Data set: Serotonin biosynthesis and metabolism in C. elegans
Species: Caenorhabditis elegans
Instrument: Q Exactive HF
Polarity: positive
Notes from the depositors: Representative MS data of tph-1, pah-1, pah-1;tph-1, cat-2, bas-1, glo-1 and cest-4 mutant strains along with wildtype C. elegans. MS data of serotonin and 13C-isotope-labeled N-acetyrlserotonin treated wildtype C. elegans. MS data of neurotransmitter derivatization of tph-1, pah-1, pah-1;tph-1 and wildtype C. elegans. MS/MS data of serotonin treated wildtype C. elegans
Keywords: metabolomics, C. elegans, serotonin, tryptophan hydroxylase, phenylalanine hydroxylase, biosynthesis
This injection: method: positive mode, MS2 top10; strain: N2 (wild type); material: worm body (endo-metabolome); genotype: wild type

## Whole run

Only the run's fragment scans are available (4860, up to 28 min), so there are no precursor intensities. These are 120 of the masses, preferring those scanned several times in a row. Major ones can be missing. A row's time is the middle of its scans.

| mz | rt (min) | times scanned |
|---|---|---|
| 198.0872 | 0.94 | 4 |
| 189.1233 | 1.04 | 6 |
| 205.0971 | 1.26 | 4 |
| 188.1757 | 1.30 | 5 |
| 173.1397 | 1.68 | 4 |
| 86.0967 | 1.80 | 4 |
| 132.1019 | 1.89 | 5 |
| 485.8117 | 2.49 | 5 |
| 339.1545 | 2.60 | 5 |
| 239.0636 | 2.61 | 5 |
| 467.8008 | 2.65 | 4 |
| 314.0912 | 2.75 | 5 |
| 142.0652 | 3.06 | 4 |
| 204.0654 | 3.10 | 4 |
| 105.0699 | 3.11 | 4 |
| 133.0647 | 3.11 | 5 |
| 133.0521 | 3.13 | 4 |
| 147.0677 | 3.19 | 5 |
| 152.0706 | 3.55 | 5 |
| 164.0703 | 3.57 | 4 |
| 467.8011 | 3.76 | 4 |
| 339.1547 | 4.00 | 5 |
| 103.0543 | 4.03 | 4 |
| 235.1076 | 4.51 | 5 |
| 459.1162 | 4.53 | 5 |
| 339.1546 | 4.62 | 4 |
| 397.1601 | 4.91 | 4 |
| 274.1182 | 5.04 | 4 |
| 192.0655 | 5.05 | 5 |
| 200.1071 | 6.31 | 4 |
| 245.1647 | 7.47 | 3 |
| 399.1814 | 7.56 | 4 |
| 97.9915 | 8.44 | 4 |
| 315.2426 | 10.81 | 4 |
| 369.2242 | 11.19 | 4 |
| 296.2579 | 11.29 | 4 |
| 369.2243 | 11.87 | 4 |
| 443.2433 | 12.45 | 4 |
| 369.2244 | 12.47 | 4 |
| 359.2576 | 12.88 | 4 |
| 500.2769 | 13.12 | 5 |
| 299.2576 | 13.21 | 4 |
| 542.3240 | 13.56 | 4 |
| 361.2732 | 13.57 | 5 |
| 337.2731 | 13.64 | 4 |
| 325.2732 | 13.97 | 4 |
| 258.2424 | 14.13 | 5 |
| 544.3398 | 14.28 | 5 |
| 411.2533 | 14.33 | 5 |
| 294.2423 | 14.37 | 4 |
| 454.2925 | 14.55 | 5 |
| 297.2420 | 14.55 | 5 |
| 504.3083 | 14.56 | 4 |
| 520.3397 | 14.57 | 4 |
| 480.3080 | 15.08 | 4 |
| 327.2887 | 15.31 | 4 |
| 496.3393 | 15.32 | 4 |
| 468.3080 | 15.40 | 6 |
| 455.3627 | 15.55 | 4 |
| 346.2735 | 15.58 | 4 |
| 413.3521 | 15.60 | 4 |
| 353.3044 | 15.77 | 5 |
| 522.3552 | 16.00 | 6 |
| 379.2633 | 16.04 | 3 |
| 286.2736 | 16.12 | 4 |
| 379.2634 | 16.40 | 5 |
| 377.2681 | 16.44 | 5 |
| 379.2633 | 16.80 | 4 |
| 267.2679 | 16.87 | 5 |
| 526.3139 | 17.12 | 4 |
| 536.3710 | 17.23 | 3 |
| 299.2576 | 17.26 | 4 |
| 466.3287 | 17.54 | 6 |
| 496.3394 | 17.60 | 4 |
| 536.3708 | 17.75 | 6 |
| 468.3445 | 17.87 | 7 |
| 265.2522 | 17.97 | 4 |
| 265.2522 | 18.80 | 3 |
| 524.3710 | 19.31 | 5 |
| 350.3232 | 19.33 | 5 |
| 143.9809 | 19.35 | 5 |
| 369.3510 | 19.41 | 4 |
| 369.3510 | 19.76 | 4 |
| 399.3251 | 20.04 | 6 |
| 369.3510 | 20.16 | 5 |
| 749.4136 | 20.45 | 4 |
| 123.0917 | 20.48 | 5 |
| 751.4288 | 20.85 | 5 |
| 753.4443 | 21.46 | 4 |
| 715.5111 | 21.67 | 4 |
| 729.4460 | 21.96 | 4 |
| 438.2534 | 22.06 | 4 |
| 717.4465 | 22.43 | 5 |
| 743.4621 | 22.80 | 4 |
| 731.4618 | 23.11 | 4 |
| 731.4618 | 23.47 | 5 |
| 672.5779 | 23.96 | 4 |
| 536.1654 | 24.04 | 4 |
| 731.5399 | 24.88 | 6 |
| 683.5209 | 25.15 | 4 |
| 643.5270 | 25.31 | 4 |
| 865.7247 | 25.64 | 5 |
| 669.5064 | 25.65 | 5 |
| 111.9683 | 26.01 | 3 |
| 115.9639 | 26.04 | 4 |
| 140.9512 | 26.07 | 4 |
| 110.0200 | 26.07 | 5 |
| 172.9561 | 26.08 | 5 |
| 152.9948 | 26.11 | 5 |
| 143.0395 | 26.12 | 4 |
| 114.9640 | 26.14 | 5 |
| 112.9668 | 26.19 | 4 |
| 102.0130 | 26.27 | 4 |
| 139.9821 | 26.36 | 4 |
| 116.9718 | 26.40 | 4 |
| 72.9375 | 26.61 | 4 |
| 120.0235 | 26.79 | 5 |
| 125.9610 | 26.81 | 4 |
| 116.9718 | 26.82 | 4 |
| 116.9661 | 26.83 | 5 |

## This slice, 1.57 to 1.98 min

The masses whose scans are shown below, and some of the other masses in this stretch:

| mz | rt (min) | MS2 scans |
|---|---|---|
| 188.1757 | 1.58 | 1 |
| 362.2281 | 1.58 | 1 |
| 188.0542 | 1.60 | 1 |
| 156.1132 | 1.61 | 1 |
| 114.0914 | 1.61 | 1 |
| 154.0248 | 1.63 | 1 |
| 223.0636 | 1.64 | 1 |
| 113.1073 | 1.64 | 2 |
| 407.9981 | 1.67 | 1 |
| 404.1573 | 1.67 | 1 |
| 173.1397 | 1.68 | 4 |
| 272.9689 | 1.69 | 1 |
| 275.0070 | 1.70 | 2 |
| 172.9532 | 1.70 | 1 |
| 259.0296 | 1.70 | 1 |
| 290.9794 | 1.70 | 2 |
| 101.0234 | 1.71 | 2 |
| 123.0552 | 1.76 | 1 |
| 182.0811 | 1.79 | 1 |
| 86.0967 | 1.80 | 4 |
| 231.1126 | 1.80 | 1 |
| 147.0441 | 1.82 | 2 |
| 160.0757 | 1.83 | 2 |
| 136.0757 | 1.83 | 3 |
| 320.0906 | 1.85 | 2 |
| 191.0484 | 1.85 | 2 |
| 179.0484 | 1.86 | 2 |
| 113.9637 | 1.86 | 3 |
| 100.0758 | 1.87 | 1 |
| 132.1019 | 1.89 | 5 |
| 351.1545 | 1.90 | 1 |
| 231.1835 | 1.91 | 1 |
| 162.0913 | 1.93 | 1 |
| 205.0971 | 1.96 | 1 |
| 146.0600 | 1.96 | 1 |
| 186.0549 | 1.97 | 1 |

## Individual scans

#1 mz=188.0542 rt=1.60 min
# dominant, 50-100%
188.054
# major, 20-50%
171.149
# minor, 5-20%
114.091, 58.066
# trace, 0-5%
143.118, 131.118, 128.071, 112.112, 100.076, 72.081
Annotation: Best ion formula, uncertain: C7H10NO5+. The call may need more than this one scan.

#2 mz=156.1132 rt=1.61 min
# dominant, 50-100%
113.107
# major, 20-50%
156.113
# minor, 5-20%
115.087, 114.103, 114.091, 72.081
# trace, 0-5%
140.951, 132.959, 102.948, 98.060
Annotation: Composition C7H14N3O+; not identified further.
Peak formulas, by exact mass: 72.081 = C4H10N+ loss of C3H4N2O; 113.107 = C6H13N2+ loss of HNCO; 114.091 = C6H12NO+ loss of CH2N2; 114.103 = C5H12N3+ loss of C2H2O; 115.087 = C5H11N2O+ loss of C2H3N; 156.113 = precursor

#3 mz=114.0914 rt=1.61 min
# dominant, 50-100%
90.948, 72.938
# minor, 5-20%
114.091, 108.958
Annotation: Best ion formula, uncertain: C6H12NO+. Possibly formed in the source. Much of the strong signal is not assigned to this ion.

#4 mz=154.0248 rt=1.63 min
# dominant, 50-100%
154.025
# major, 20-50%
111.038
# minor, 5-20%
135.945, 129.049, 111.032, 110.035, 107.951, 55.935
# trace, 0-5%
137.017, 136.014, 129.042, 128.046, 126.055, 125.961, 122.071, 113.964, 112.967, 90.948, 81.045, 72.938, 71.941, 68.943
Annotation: Best ion formula, uncertain: C5H4N3O3+. The call may need more than this one scan.

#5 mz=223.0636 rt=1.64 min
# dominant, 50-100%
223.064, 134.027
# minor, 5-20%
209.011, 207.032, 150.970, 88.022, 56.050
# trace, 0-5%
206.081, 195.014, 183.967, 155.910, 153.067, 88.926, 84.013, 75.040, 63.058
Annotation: Small ions: 56.050 C3H6N+.

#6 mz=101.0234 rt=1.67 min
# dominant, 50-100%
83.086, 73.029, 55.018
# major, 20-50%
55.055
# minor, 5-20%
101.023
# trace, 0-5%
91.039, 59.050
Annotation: Tentatively Succinic acid, O=C(O)CCC(=O)O (C4H6O4, [M+H-H2O]+).
Peak formulas, by exact mass: 55.018 = C3H3O+ loss of CH2O2; 73.029 = C3H5O2+ loss of CO; 101.023 = precursor
Chance of each structure for C4H6O4 [M+H-H2O]+: Succinic acid, O=C(O)CCC(=O)O 52%; Methylmalonic acid, CC(C(=O)O)C(=O)O 9%; not listed 39%

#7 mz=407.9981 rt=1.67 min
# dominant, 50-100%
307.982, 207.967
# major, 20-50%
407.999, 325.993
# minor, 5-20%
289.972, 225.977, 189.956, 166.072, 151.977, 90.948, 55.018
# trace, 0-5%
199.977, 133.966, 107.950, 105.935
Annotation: Reads as inorganic or metal-containing ion.

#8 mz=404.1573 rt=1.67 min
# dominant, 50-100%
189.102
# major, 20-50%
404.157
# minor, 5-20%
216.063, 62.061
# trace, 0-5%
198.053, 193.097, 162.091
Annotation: Small ions: 62.061 C2H8NO+. Formula candidates: C16H27N3O7P+ 0.17.

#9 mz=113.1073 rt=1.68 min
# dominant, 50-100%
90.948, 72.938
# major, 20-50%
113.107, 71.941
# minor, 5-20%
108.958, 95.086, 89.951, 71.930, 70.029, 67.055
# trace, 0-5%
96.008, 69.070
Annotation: Best ion formula, uncertain: C6H13N2+. Possibly formed in the source. Much of the strong signal is not assigned to this ion.

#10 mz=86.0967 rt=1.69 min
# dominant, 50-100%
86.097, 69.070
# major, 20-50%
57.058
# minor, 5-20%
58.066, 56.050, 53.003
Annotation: Ion C5H12N+, likely [M+H]+ of C5H11N; structure open.
Peak formulas, by exact mass: 56.050 = C3H6N+ loss of C2H6; 58.066 = C3H8N+ loss of C2H4; 69.070 = C5H9+ loss of NH3; 86.097 = precursor

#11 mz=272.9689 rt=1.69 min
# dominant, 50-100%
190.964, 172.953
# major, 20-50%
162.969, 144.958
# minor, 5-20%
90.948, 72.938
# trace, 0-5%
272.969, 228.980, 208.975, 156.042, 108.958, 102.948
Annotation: Reads as inorganic or metal-containing ion.

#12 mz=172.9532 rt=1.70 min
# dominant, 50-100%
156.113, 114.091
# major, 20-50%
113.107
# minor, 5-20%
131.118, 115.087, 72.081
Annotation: Unassigned.

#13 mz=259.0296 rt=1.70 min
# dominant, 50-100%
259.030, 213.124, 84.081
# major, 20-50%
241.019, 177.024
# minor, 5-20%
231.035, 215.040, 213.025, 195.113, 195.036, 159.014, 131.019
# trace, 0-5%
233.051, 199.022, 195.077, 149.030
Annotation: Neutral losses: H2O to 241.019, CO to 231.035, CH2O2 to 213.025.

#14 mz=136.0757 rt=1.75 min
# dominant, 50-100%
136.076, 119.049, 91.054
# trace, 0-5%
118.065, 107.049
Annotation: Composition C8H10NO+; not identified further. Possibly formed in the source.
Peak formulas, by exact mass: 91.054 = C7H7+ loss of CH3NO; 118.065 = C8H8N+ loss of H2O; 119.049 = C8H7O+ loss of NH3; 136.076 = precursor

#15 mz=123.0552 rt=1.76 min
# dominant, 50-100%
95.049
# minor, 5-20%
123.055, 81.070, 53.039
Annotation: Composition C6H7N2O+; not identified further.

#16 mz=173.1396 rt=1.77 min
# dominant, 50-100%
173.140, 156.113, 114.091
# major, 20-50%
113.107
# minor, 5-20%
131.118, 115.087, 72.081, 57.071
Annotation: [M+H]+, C7H16N4O, CC(=O)NCCCCN=C(N)N, Acetylagmatine [level 2].
Peak formulas, by exact mass: 113.107 = C6H13N2+ loss of CH4N2O; 114.091 = C6H12NO+ (*CCCCNC(C)=O); 115.087 = C5H11N2O+ loss of C2H6N2; 131.118 = C6H15N2O+ loss of CH2N2; 156.113 = C7H14N3O+ loss of NH3; 173.140 = precursor

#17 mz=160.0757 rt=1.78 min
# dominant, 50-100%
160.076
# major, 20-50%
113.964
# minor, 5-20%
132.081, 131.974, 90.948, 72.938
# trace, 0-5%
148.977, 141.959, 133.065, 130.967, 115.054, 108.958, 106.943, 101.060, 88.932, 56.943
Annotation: Composition C10H10NO+; not identified further. This ion alone may not settle the call.

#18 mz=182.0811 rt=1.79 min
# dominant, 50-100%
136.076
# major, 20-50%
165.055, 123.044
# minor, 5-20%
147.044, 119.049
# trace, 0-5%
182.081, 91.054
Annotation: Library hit: Tyrosine; C9H11NO3; [M+H]+; NC(Cc1ccc(O)cc1)C(=O)O. Compound class: Organic acids and derivatives > Carboxylic acids and derivatives.
Peak formulas, by exact mass: 91.054 = C7H7+ loss of C2H5NO3; 119.049 = C8H7O+ loss of CH5NO2; 123.044 = C7H7O2+ loss of C2H5NO; 136.076 = C8H10NO+ loss of CH2O2; 147.044 = C9H7O2+ loss of H2O + NH3; 165.055 = C9H9O3+ loss of NH3; 182.081 = precursor

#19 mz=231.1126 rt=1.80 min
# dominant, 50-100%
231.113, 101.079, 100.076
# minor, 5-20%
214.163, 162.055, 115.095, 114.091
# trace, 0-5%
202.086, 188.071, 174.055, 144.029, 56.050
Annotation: Ion C13H15N2O2+, likely [M+H]+ of C13H14N2O2; structure open.
Peak formulas, by exact mass: 56.050 = C3H6N+ loss of C10H9NO2; 100.076 = C5H10NO+ loss of C8H5NO; 162.055 = C9H8NO2+ loss of C4H7N; 202.086 = C12H12NO2+ loss of CH3N; 231.113 = precursor

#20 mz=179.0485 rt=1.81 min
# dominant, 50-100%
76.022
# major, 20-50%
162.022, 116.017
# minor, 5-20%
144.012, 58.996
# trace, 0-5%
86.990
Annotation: [M+H]+, C5H10N2O3S, NC(CS)C(O)=NCC(=O)O, Cys-gly [level 2]. Compound class: Carboxylic acids and derivatives.
Peak formulas, by exact mass: 58.996 = C2H3S+ loss of C3H8N2O3; 76.022 = C2H6NS+ loss of C3H5NO3; 86.990 = C3H3OS+ loss of C2H8N2O2; 116.017 = C4H6NOS+ loss of CH5NO2; 144.012 = C5H6NO2S+ loss of H2O + NH3; 162.022 = C5H8NO3S+ loss of NH3

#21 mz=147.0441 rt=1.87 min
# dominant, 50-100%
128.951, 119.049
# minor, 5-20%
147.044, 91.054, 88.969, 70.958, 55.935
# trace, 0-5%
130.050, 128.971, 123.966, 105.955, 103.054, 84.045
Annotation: Composition C9H7O2+; not identified further. Much of the strong signal is not assigned to this ion.

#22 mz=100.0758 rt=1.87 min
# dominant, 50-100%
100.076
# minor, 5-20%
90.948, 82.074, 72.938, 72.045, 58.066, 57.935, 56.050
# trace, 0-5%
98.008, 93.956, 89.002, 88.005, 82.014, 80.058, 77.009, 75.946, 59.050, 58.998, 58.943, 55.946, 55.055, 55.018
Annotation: Best ion formula, uncertain: C5H10NO+.

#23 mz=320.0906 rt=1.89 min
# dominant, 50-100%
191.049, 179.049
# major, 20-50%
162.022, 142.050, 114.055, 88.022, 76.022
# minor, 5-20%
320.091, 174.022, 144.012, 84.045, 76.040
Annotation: Ion C11H18N3O6S+, likely [M+H]+ of C11H17N3O6S; structure open. Likely class: Carboxylic acids and derivatives.
Peak formulas, by exact mass: 76.022 = C2H6NS+; 76.040 = C2H6NO2+; 84.045 = C4H6NO+; 88.022 = C3H6NS+; 114.055 = C5H8NO2+; 142.050 = C6H8NO3+ loss of C5H10N2O3S; 144.012 = C5H6NO2S+ loss of C6H12N2O4; 162.022 = C5H8NO3S+ loss of C6H10N2O3; 174.022 = C6H8NO3S+ loss of C5H10N2O3; 179.049 = C5H11N2O3S+ loss of C6H7NO3; 191.049 = C6H11N2O3S+ loss of C5H7NO3; 320.091 = precursor
Chance of each structure for C11H17N3O6S [M+H]+: NC(CSCN1C(=O)CCC1C(=O)O)C(=O)NCC(=O)O 19%; not listed 81%

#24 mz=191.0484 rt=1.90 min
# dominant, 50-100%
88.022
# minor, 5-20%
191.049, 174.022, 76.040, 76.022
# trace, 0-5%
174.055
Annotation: Composition C6H11N2O3S+; not identified further. Likely class: Carboxylic acids and derivatives.
Peak formulas, by exact mass: 76.022 = C2H6NS+ loss of C4H5NO3; 76.040 = C2H6NO2+ loss of C4H5NOS; 88.022 = C3H6NS+ loss of C3H5NO3; 174.022 = C6H8NO3S+ loss of NH3; 191.049 = precursor

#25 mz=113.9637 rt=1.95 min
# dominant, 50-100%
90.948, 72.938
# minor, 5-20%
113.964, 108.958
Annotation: Reads as iron adduct ion (FeC2H4NO+).

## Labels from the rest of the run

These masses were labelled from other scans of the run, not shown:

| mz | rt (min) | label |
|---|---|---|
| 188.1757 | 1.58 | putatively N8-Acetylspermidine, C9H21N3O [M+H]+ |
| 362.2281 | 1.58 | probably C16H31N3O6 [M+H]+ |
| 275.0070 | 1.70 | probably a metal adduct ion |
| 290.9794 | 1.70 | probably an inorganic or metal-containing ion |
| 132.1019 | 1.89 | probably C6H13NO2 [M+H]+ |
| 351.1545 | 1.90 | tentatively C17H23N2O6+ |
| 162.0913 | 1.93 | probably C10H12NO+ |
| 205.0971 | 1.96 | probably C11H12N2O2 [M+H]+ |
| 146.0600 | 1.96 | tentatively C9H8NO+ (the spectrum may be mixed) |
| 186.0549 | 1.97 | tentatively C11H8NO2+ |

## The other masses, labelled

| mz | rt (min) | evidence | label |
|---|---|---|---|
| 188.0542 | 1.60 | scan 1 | tentatively C7H10NO5+ |
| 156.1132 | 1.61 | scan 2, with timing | probably [M+H-NH3]+ of the molecule that gives 173.1397 (putatively Acetylagmatine) |
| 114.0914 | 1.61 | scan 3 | tentatively C6H12NO+ (the spectrum may be mixed) |
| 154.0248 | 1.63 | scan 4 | tentatively C5H4N3O3+ |
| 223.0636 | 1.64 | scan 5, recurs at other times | unlabelled (perhaps background, or a peak's tail) |
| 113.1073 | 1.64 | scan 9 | tentatively C6H13N2+ (the spectrum may be mixed) |
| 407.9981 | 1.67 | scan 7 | probably an inorganic or metal-containing ion |
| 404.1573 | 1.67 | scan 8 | unlabelled |
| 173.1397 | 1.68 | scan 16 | putatively Acetylagmatine, C7H16N4O [M+H]+ |
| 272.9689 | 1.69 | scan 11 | probably an inorganic or metal-containing ion |
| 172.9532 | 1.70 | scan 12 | unlabelled |
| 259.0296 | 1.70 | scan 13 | unlabelled |
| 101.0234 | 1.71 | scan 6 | tentatively Succinic acid, C4H6O4 [M+H-H2O]+ |
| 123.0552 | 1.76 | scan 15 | probably C6H7N2O+ |
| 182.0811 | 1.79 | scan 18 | putatively Tyrosine, C9H11NO3 [M+H]+ |
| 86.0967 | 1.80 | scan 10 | probably C5H11N [M+H]+ |
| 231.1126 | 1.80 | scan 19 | probably C13H14N2O2 [M+H]+ |
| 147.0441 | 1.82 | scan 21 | probably C9H7O2+ (the spectrum may be mixed) |
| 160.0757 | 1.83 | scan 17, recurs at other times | probably C10H10NO+ (perhaps background, or a peak's tail) |
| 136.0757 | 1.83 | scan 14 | C8H10NO+ |
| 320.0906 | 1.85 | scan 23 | probably C11H17N3O6S [M+H]+ |
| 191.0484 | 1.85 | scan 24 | C6H11N2O3S+ |
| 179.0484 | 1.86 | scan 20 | putatively Cys-gly, C5H10N2O3S [M+H]+ |
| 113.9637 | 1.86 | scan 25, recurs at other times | probably an iron adduct ion (perhaps background, or a peak's tail) |
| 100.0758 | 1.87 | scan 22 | tentatively C5H10NO+ |
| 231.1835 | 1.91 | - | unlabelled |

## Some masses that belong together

- At 1.68 min, 2 masses probably come from one molecule, putatively Acetylagmatine (C7H16N4O): 173.1397 [M+H]+ and 156.1132 [M+H-NH3]+.